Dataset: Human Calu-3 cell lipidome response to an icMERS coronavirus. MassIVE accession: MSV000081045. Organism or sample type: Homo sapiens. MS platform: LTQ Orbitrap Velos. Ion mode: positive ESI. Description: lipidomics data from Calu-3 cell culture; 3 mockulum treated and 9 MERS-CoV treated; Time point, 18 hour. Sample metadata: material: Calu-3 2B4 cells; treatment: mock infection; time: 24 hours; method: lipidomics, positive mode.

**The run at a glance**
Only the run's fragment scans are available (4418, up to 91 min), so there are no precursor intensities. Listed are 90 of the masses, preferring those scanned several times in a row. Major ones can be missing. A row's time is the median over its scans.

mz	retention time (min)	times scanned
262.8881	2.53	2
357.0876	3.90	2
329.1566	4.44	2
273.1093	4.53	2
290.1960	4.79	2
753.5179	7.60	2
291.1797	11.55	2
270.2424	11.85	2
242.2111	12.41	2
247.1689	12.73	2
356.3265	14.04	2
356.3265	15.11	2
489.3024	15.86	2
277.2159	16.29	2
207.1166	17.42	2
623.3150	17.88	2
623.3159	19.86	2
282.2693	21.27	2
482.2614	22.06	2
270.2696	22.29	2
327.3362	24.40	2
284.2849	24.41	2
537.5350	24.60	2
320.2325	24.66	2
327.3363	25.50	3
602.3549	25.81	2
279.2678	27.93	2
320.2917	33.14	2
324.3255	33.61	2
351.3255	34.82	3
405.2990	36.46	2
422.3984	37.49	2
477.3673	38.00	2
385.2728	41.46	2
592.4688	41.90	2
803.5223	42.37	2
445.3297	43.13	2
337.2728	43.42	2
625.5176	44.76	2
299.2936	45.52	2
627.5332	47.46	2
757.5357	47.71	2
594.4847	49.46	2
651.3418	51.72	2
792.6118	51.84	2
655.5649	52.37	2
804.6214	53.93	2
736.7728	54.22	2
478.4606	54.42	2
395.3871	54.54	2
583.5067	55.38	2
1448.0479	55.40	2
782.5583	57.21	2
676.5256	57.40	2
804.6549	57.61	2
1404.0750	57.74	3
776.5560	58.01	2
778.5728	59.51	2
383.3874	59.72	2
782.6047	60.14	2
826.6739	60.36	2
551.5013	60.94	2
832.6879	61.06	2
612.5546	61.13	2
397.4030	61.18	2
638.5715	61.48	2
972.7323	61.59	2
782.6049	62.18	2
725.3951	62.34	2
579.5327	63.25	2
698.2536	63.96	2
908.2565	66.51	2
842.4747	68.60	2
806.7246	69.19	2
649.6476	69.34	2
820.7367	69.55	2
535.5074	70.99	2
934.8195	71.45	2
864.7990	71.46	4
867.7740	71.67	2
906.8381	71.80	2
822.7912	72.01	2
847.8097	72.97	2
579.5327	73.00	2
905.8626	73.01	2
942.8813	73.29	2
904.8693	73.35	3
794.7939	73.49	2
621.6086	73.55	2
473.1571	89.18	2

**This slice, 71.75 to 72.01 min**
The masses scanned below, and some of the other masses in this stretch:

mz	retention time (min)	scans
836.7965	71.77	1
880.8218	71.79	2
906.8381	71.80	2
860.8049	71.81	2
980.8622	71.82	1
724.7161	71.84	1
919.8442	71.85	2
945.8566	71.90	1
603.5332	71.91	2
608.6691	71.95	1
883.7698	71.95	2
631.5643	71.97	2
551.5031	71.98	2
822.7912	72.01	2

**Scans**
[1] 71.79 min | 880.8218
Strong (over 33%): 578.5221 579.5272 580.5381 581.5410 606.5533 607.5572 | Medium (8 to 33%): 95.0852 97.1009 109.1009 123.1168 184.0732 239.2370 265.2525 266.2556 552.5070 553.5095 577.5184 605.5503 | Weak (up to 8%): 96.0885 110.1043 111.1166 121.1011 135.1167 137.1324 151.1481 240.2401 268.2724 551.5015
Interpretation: Tentative composition C55H108NO6+. What was isolated is the M+2 isotope of that ion.

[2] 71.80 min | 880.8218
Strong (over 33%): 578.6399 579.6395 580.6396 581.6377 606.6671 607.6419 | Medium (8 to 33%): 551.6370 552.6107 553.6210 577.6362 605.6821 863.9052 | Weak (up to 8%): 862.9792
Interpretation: Tentative composition C55H108NO6+. What was isolated is the M+2 isotope of that ion.

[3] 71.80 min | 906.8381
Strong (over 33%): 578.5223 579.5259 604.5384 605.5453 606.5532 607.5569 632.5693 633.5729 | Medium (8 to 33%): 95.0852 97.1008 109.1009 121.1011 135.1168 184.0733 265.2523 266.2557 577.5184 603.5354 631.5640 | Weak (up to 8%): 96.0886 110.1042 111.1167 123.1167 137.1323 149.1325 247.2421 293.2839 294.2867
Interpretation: Ion formula C57H110NO6+; adduct and structure open. What was isolated is the M+2 isotope of that ion.

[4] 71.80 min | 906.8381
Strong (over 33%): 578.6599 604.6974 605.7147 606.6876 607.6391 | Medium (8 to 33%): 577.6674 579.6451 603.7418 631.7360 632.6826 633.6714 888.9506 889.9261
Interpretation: Tentative composition C57H110NO6+. What was isolated is the M+2 isotope of that ion.

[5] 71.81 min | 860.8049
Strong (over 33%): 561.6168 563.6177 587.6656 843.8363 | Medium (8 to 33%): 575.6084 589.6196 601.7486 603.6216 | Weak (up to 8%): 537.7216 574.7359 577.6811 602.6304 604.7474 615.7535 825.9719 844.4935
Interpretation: Tentative composition C55H106NO5+. This scan alone may not settle the call.

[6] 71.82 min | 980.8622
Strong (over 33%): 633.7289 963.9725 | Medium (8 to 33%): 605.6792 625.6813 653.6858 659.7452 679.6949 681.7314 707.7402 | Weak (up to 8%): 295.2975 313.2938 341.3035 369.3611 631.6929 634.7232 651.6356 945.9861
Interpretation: Tentative composition C63H114NO6+.

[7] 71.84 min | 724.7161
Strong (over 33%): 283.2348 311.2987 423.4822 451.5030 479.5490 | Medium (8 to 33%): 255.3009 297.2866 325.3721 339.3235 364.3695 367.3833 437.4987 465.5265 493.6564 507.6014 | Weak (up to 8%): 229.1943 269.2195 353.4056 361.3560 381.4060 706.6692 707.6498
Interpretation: Tentative composition C46H94NO4+. This scan alone may not settle the call. Some main peaks are unassigned, so the spectrum may be mixed.

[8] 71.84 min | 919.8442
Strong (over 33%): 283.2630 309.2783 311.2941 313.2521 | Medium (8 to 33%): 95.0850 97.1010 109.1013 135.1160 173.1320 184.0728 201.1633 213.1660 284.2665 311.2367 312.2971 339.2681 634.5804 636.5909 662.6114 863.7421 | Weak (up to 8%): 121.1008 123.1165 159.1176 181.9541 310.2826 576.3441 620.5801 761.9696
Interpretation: Fragments with one fitting formula: 173.1320 C13H17+, 123.1165 C9H15+, 121.1008 C9H13+, 109.1013 C8H13+, 97.1010 C7H13+, 95.0850 C7H11+. No confident formula. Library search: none.

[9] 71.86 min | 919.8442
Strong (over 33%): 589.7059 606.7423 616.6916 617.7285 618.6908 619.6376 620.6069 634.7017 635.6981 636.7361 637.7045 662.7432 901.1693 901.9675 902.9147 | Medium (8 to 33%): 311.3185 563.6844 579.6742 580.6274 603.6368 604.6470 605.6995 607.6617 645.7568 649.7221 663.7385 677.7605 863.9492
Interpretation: Tentative composition C57H111N2O6+. Another ion of the same compound would help confirm this.

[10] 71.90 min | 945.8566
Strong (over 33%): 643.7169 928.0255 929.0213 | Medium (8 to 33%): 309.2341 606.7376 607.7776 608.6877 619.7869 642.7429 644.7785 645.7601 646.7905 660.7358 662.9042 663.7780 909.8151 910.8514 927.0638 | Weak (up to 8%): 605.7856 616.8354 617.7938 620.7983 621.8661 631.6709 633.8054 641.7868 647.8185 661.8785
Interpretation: Tentative composition C59H113N2O6+. Another ion of the same compound would help confirm this.

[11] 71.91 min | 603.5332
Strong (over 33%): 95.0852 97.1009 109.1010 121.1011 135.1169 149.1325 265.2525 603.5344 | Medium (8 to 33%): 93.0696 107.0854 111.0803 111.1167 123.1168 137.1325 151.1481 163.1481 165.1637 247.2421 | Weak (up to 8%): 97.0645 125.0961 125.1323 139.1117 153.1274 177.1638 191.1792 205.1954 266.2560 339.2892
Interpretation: Ion formula C39H71O4+; adduct and structure open. Estimated probability 1.00.
Assigned peaks: 603.5344 precursor; 339.2892 C21H39O3+; 265.2525 C18H33O+; 247.2421 C18H31+; 205.1954 C15H25+; 191.1792 C14H23+; 177.1638 C13H21+; 165.1637 C12H21+; 163.1481 C12H19+; 153.1274 C10H17O+; 151.1481 C11H19+; 149.1325 C11H17+; 139.1117 C9H15O+; 137.1325 C10H17+; 135.1169 C10H15+; 125.0961 C8H13O+; 123.1168 C9H15+; 121.1011 C9H13+; 111.1167 C8H15+; 111.0803 C7H11O+; 109.1010 C8H13+; 107.0854 C8H11+; 97.1009 C7H13+; 97.0645 C6H9O+; 95.0852 C7H11+; 93.0696 C7H9+

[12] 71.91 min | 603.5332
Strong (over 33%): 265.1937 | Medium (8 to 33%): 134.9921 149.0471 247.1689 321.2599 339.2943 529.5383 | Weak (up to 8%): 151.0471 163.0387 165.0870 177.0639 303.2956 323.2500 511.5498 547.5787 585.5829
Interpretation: Tentative composition C39H71O4+.

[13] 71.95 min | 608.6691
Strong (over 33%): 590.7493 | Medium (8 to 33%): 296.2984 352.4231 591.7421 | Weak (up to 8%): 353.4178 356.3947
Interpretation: Likely inorganic or metal-containing ion. Estimated probability 0.80.

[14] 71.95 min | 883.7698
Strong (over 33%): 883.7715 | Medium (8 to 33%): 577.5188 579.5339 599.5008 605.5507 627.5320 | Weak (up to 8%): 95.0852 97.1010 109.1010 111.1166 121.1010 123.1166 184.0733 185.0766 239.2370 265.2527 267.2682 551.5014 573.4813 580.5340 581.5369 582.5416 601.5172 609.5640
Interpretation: Fragments with one fitting formula: 123.1166 C9H15+, 111.1166 C8H15+, 109.1010 C8H13+, 97.1010 C7H13+, 95.0852 C7H11+. No confident formula. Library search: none.

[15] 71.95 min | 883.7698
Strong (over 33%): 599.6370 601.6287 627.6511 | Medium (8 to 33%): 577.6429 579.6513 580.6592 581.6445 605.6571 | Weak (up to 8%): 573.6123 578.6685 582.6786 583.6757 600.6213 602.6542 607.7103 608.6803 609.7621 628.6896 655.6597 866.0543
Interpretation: Ion formula C55H104NaO6+; adduct and structure open. This scan alone may not settle the call.

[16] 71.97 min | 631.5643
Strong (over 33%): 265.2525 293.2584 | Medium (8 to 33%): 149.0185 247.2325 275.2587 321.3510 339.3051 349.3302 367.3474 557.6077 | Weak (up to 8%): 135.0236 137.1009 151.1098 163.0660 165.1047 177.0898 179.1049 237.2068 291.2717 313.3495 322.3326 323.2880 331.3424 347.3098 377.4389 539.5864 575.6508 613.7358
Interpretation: Tentative composition C41H75O4+. This scan alone may not settle the call.

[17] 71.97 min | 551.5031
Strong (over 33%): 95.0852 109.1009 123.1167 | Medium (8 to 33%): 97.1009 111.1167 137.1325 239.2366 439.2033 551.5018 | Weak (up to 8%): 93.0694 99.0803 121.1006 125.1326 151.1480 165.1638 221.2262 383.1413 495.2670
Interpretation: Ion formula C35H67O4+; adduct and structure open. Estimated probability 1.00.
Assigned peaks: 551.5018 precursor; 239.2366 C16H31O+; 221.2262 C16H29+; 151.1480 C11H19+; 137.1325 C10H17+; 123.1167 C9H15+; 111.1167 C8H15+; 109.1009 C8H13+; 97.1009 C7H13+; 95.0852 C7H11+

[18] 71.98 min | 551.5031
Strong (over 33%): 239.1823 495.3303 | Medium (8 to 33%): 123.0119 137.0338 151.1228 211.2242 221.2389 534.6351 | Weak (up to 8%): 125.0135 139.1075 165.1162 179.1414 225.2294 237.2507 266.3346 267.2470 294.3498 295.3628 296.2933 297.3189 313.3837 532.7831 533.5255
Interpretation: Ion formula C35H67O4+; adduct and structure open. This scan alone may not settle the call.

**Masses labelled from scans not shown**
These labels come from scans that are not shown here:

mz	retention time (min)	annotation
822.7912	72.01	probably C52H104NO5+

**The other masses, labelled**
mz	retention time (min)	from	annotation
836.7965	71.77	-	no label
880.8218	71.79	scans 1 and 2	perhaps an isotope peak of C55H108NO6+
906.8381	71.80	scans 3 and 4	perhaps an isotope peak of C57H110NO6+
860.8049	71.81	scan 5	tentatively C55H106NO5+
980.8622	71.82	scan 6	tentatively C63H114NO6+
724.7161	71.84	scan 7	tentatively C46H94NO4+ (the spectrum may be mixed)
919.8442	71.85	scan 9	tentatively C57H111N2O6+
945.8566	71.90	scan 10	tentatively C59H113N2O6+
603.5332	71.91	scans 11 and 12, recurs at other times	C39H71O4+ (perhaps background, or a peak's tail)
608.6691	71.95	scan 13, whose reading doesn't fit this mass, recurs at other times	no label (perhaps background, or a peak's tail)
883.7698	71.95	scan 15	probably C55H104NaO6+
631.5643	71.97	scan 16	tentatively C41H75O4+
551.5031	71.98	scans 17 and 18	C35H67O4+